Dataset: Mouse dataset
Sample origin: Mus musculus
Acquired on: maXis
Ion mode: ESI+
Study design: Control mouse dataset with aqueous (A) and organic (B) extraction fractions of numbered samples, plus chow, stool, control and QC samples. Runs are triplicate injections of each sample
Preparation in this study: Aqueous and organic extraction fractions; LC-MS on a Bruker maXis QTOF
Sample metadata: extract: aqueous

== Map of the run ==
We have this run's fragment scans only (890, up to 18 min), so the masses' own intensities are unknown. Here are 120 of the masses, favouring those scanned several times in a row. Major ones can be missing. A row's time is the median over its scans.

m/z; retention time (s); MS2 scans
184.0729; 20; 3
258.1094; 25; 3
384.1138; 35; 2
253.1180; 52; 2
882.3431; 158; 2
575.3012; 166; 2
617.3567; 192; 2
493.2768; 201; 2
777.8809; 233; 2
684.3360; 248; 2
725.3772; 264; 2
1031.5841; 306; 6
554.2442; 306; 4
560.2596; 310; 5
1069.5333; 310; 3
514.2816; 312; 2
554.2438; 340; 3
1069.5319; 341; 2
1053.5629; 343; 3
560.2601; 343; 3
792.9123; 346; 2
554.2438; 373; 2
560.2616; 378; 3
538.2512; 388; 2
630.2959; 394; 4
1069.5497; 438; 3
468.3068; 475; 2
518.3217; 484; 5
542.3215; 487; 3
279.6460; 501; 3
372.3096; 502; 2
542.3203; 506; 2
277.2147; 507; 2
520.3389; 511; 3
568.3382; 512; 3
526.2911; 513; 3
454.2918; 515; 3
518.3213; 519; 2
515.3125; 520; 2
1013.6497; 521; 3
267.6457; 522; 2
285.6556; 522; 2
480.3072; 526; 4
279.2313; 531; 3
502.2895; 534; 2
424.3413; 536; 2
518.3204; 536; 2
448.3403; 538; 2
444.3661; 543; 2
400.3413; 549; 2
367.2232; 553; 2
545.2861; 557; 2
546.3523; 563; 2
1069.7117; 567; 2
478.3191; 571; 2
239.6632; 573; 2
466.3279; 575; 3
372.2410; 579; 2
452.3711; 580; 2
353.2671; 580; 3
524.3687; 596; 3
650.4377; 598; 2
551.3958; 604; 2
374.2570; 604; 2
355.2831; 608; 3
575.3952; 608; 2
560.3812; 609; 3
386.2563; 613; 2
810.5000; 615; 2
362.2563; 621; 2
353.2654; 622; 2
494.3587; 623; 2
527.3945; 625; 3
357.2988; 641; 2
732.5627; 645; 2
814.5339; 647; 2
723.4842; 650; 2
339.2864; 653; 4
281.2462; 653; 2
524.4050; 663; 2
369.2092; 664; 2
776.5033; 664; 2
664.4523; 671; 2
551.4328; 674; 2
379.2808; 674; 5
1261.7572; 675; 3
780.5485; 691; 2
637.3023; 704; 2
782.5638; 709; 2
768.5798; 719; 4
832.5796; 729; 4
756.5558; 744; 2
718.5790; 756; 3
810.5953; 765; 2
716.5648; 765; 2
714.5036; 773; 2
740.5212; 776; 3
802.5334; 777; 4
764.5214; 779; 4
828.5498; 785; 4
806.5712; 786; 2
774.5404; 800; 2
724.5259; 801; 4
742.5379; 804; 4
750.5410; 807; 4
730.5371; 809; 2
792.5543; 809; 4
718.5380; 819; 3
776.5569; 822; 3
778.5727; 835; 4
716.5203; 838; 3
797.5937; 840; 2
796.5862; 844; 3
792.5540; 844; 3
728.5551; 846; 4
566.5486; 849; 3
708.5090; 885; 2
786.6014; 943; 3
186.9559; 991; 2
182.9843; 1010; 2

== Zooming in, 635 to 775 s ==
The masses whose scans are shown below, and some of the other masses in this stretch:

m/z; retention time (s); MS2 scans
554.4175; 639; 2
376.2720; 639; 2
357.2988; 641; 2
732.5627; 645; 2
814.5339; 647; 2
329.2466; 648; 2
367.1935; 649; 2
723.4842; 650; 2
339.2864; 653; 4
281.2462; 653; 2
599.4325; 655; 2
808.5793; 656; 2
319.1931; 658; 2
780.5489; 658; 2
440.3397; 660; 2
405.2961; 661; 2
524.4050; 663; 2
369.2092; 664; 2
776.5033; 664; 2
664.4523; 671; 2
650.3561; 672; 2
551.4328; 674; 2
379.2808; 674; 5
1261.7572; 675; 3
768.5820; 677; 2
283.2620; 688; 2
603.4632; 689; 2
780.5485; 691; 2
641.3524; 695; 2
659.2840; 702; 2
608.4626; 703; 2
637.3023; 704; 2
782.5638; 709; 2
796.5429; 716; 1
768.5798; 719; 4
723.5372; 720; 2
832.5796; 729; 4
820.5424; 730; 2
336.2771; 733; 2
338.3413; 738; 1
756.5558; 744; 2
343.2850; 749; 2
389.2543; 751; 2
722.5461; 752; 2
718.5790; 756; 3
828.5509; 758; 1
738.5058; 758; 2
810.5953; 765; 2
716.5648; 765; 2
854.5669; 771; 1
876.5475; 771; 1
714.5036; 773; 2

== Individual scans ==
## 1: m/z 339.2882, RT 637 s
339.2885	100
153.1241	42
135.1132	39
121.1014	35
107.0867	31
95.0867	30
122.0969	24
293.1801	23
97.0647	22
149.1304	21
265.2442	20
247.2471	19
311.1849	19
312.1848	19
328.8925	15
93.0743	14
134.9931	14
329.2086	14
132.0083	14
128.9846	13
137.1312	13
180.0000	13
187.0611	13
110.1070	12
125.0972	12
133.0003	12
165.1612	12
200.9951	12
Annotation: Composition C21H39O3+; not identified further. This scan alone may not settle the call. Much of the strong signal is not assigned to this ion.

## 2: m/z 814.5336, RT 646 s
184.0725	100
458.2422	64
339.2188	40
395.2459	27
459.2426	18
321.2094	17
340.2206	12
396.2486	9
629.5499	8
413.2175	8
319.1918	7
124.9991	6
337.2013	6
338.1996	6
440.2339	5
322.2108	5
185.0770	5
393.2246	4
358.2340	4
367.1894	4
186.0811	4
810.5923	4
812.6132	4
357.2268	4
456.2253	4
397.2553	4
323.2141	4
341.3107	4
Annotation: Level 4: C47H77NO8P+.
Assigned peaks:
- 124.9991 C2H6O4P+
- 337.2013 C19H29O5+
- 458.2422 C26H37NO4P+
- 629.5499 C41H73O4+

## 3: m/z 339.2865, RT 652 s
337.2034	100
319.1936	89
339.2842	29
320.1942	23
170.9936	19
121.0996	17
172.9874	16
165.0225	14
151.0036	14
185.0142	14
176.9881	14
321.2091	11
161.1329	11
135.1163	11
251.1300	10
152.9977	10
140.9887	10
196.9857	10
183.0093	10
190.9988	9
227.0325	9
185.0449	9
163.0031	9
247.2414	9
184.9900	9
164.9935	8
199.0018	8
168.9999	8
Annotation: Tentative composition C21H39O3+. This scan alone may not settle the call. Much of the strong signal is not assigned to this ion.

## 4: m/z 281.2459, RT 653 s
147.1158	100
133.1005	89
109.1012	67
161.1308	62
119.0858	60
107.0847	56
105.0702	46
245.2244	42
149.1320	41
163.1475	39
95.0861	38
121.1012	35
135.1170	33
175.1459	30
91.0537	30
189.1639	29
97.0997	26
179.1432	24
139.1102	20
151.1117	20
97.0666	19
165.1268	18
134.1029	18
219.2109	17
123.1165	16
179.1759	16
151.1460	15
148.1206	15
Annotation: Tentative: FA 18:2 (C18H32O2, [M+H]+). (fatty acid).
Assigned peaks:
- 91.0537 C7H7+
- 95.0861 C7H11+
- 97.0997 C7H13+
- 105.0702 C8H9+
- 107.0847 C8H11+
- 109.1012 C8H13+
- 119.0858 C9H11+
- 121.1012 C9H13+
- 123.1165 C9H15+
- 133.1005 C10H13+
- 135.1170 C10H15+
- 139.1102 C9H15O+
- 147.1158 C11H15+
- 149.1320 C11H17+
- 151.1117 C10H15O+
- 151.1460 C11H19+
- 163.1475 C12H19+
- 165.1268 C11H17O+
- 245.2244 C18H29+ loss of 2 H2O

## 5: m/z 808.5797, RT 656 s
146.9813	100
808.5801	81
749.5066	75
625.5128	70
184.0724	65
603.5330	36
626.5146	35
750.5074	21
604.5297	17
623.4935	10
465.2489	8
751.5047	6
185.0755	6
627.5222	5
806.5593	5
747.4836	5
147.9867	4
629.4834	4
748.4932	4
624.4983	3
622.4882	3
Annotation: Tentatively the lipid PC 36:2 (C44H84NO8P, [M+Na]+). This scan alone may not settle the call.
Assigned peaks:
- 146.9813 C2H5NaO4P+
- 749.5066 C41H75NaO8P+ loss of C3H9N
- 808.5801 C44H84NNaO8P+ (precursor)

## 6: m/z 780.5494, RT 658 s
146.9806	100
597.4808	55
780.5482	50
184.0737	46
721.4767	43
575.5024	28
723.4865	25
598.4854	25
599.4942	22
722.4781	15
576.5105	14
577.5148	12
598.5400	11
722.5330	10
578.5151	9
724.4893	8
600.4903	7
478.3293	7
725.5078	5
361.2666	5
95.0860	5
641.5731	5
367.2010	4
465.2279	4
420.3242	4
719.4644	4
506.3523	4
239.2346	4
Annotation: Tentative composition C44H79NO8P+. Class: Glycerophospholipids.
Assigned peaks:
- 95.0860 C7H11+
- 478.3293 C24H49NO6P+
- 575.5024 C37H67O4+
- 577.5148 C37H69O4+
- 578.5151 C36H68NO4+
- 721.4767 C41H70O8P+ loss of C3H9N
- 723.4865 C41H72O8P+ loss of C3H7N
- 725.5078 C41H74O8P+ loss of C3H5N
- 780.5482 C44H79NO8P+ (precursor)

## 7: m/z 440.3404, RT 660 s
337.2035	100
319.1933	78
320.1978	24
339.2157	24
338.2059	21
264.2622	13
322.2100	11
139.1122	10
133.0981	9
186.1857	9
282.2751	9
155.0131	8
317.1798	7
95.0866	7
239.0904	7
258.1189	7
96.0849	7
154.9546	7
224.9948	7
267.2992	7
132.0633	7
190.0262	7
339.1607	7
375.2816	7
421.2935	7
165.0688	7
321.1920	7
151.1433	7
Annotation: By mass alone: 139.1122 C9H15O+, 132.0633 C5H10NO3+, 95.0866 C7H11+.

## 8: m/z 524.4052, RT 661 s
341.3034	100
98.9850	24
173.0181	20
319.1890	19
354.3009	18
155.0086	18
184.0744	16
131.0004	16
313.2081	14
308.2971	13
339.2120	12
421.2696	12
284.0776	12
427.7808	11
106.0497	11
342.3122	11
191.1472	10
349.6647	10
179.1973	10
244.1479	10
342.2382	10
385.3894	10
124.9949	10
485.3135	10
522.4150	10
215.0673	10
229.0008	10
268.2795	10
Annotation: Tentative composition C27H59NO6P+. This scan alone may not settle the call.
Possible structures for C27H58NO6P [M+H]+ (probability):
- 19% Edelfosine, CCCCCCCCCCCCCCCCCCOCC(COP(=O)([O-])OCC[N+](C)(C)C)OC
- 81% other
Assigned peaks:
- 98.9850 H4O4P+
- 106.0497 C3H8NO3+
- 155.0086 C3H8O5P+
- 341.3034 C21H41O3+
- 342.2382 C15H37NO5P+
- 342.3122 C24H40N+

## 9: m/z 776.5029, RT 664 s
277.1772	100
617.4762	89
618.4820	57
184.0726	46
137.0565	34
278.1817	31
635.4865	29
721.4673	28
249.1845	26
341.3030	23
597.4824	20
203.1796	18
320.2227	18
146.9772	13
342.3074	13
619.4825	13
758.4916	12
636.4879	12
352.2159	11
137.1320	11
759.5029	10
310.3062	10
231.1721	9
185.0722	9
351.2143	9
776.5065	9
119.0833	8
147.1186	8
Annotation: Tentative composition C40H75NO11P+. Class: Glycerophospholipids.
Assigned peaks:
- 119.0833 C9H11+
- 137.1320 C10H17+
- 203.1796 C15H23+
- 231.1721 C16H23O+
- 249.1845 C16H25O2+
- 277.1772 C17H25O3+
- 310.3062 C20H40NO+
- 320.2227 C19H30NO3+
- 341.3030 C21H41O3+
- 351.2143 C20H31O5+
- 617.4762 C38H65O6+
- 618.4820 C34H69NO6P+
- 635.4865 C38H67O7+
- 721.4673 C37H70O11P+ loss of C3H5N
- 758.4916 C40H73NO10P+ loss of H2O
- 776.5065 C40H75NO11P+ (precursor)

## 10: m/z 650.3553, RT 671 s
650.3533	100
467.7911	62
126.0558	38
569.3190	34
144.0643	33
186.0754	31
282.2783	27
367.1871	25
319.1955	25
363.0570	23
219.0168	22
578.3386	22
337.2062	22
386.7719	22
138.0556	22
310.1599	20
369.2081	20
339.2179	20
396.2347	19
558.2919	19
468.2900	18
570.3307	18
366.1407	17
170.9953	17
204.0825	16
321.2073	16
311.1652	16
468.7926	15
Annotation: By mass alone: 126.0558 C6H8NO2+.

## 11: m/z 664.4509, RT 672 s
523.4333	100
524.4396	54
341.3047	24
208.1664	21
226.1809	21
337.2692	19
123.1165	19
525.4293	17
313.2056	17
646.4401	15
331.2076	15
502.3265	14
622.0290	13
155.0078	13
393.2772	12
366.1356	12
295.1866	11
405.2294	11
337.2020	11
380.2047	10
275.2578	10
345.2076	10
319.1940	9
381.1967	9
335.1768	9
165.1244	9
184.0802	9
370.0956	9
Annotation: Losses from the precursor: H2O to 646.4401, C2H8NO4P to 523.4333. By mass alone: 123.1165 C9H15+.

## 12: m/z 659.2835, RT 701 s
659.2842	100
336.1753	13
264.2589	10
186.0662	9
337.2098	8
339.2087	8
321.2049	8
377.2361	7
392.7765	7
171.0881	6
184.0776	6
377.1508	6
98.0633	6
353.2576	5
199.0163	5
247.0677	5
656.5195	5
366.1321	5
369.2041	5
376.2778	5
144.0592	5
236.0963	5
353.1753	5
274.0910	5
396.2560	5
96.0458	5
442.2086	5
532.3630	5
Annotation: Ion C32H36FN10O5+; neutral C32H35FN10O5, RDBE 20; structure open.
Assigned peaks:
- 96.0458 C2H7FNO2+
- 659.2842 C32H36FN10O5+ (precursor)

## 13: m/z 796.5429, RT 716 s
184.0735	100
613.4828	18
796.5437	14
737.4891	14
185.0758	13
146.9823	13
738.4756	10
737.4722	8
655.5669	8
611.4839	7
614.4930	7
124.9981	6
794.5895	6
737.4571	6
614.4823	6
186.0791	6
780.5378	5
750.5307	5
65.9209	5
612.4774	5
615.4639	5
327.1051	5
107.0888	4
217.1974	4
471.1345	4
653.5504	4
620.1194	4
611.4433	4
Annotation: Ion C44H79NO9P+, likely [M+H]+ of C44H78NO9P; structure open. Class: Glycerophospholipids.
Assigned peaks:
- 124.9981 C2H6O4P+
- 146.9823 C4H4O4P+
- 653.5504 C43H73O4+
- 655.5669 C43H75O4+
- 737.4722 C41H70O9P+ loss of C3H9N
- 796.5437 C44H79NO9P+ (precursor)

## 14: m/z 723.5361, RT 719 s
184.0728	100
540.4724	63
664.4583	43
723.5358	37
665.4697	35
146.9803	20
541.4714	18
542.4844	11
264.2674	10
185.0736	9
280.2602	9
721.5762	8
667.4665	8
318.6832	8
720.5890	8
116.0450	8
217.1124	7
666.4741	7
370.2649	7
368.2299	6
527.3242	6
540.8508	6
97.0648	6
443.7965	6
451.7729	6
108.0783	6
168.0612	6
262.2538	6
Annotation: Tentative composition C39H77N2NaO6P+. This scan alone may not settle the call.
Assigned peaks:
- 97.0648 C6H9O+
- 108.0783 C5H11NNa+
- 116.0450 C6H7NNa+
- 168.0612 C6H11NNaO3+
- 262.2538 C18H32N+
- 527.3242 C25H49N2NaO6P+
- 664.4583 C36H68NNaO6P+ loss of C3H9N
- 723.5358 C39H77N2NaO6P+ (precursor)

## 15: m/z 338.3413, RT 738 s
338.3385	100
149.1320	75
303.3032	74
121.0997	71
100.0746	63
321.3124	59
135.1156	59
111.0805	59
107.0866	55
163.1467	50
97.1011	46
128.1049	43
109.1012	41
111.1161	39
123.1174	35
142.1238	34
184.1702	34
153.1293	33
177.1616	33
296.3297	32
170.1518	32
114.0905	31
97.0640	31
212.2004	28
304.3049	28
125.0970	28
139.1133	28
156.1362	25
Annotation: [M+H]+ of C22H43NO. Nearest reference: FA 22:1 amide; the fit is partial. Belongs to fatty acid amide.
Assigned peaks:
- 97.1011 C7H13+
- 100.0746 C5H10NO+
- 107.0866 C8H11+
- 109.1012 C8H13+
- 111.1161 C8H15+
- 114.0905 C6H12NO+
- 121.0997 C9H13+
- 123.1174 C9H15+
- 125.0970 C8H13O+
- 128.1049 C7H14NO+
- 135.1156 C10H15+
- 149.1320 C11H17+
- 156.1362 C9H18NO+
- 163.1467 C12H19+
- 170.1518 C10H20NO+
- 177.1616 C13H21+
- 184.1702 C11H22NO+
- 212.2004 C13H26NO+
- 296.3297 C20H42N+ loss of C2H2O
- 303.3032 C22H39+ loss of H2O + NH3
- 321.3124 C22H41O+ loss of NH3
- 338.3385 C22H44NO+ (precursor)

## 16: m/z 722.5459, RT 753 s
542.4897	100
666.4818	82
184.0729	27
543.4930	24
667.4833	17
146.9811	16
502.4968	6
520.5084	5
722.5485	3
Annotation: Ion C40H77NNaO8+, likely [M+Na]+ of C40H77NO8; structure open.
Assigned peaks:
- 542.4897 C34H65NNaO2+
- 666.4818 C36H69NNaO8+ loss of C4H8
- 722.5485 C40H77NNaO8+ (precursor)

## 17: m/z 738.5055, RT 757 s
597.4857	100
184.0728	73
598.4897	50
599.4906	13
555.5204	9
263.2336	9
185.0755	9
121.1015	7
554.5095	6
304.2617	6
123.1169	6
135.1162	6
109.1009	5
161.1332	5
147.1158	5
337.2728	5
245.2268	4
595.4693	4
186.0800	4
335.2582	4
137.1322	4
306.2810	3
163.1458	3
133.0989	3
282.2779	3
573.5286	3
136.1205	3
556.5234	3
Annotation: Composition C41H73NO8P+; not identified further. Class: Glycerophospholipids.
Assigned peaks:
- 109.1009 C8H13+
- 121.1015 C9H13+
- 123.1169 C9H15+
- 135.1162 C10H15+
- 147.1158 C11H15+
- 161.1332 C12H17+
- 263.2336 C18H31O+
- 304.2617 C20H34NO+
- 337.2728 C21H37O3+
- 554.5095 C34H68NO4+
- 597.4857 C39H65O4+

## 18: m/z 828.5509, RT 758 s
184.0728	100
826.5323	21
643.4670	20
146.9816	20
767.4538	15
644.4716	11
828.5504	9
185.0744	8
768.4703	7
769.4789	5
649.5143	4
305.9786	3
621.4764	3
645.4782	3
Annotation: [M+H]+ of PC 40:9, C48H78NO8P.
Assigned peaks:
- 644.4716 C39H67NO4P+
- 769.4789 C45H70O8P+ loss of C3H9N
- 828.5504 C48H79NO8P+ (precursor)

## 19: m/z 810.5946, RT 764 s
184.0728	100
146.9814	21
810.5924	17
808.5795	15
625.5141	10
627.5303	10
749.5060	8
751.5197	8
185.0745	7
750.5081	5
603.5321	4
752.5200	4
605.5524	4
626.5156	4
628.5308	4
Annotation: Ion C46H85NO8P+, likely [M+H]+ of C46H84NO8P; structure open. Class: Glycerophospholipids.
Assigned peaks:
- 603.5321 C39H71O4+
- 627.5303 C41H71O4+
- 751.5197 C43H76O8P+ loss of C3H9N
- 752.5200 C42H75NO8P+ loss of C4H10
- 810.5924 C46H85NO8P+ (precursor)

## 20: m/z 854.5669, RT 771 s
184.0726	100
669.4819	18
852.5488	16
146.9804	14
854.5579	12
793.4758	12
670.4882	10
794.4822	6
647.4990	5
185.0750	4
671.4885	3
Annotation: Ion C50H81NO8P+, likely [M+H]+ of C50H80NO8P; structure open. Class: Glycerophospholipids.

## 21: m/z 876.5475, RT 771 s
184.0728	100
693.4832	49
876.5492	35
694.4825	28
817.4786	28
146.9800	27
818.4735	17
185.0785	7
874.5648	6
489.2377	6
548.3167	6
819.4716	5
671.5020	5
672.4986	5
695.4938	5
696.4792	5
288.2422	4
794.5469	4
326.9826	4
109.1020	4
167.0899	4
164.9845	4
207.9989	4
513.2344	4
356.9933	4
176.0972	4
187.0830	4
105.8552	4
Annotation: Elutes with scan 20, and together they fit one molecule, C50H80NO8P, as [M+H]+ there and [M+Na]+ here. That would make the ion C50H80NNaO8P+.
Assigned peaks:
- 109.1020 C8H13+
- 146.9800 C2H5NaO4P+
- 167.0899 C6H15O5+
- 817.4786 C47H71NaO8P+ loss of C3H9N
- 818.4735 C46H70NNaO8P+ loss of C4H10
- 876.5492 C50H80NNaO8P+ (precursor)

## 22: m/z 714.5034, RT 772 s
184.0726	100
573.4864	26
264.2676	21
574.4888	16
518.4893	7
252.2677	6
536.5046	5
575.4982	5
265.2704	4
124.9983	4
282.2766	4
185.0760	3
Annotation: Composition C39H73NO8P+; not identified further. Class: Glycerophospholipids.
Assigned peaks:
- 252.2677 C17H34N+
- 264.2676 C18H34N+
- 518.4893 C34H64NO2+
- 536.5046 C34H66NO3+
- 573.4864 C37H65O4+
- 574.4888 C33H69NO4P+

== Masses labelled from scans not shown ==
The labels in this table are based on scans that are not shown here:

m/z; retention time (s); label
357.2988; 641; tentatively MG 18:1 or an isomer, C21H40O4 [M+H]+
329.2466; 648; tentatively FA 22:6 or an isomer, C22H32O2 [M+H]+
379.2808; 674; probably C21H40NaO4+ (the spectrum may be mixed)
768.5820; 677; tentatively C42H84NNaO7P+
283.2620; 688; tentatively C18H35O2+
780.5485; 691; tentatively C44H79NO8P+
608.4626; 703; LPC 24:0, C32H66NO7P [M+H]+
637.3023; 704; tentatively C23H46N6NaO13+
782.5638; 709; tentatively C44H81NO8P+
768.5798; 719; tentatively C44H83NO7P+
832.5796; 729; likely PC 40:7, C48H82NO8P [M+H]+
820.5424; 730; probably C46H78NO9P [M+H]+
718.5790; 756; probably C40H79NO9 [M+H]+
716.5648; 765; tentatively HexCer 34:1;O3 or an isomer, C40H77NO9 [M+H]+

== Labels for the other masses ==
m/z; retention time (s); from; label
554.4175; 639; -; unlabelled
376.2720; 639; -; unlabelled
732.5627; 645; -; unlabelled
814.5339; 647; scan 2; C47H77NO8P+
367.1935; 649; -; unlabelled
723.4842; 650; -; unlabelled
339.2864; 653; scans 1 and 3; probably C21H39O3+ (the spectrum may be mixed)
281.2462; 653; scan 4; tentatively FA 18:2 or an isomer, C18H32O2 [M+H]+
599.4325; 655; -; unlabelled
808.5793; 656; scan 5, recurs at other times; tentatively PC 36:2, C44H84NO8P [M+Na]+ (perhaps background, or a peak's tail)
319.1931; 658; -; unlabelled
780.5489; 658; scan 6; tentatively C44H79NO8P+
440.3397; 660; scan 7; unlabelled
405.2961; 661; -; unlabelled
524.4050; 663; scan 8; tentatively C27H59NO6P+
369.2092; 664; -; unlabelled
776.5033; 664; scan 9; tentatively C40H75NO11P+
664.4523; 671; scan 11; unlabelled
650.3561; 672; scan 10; unlabelled
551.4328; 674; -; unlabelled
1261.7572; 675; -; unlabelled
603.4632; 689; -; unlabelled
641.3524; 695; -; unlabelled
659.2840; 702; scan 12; C32H36FN10O5+
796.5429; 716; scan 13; probably C44H78NO9P [M+H]+
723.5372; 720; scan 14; tentatively C39H77N2NaO6P+
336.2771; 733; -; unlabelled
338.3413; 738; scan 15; tentatively FA 22:1 amide or an isomer, C22H43NO [M+H]+, usually a lab contaminant
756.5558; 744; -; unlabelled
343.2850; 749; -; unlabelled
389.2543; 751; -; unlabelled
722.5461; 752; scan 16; probably C40H77NO8 [M+Na]+
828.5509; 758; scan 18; PC 40:9, C48H78NO8P [M+H]+
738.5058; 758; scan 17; C41H73NO8P+
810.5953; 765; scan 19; probably C46H84NO8P [M+H]+
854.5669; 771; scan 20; probably C50H80NO8P [M+H]+
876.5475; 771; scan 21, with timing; probably [M+Na]+ of the molecule that gives 854.5669 (C50H80NO8P)
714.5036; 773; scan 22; C39H73NO8P+

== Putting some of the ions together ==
- At 771 s, 2 masses probably come from one molecule, C50H80NO8P: 854.5669 [M+H]+ and 876.5475 [M+Na]+.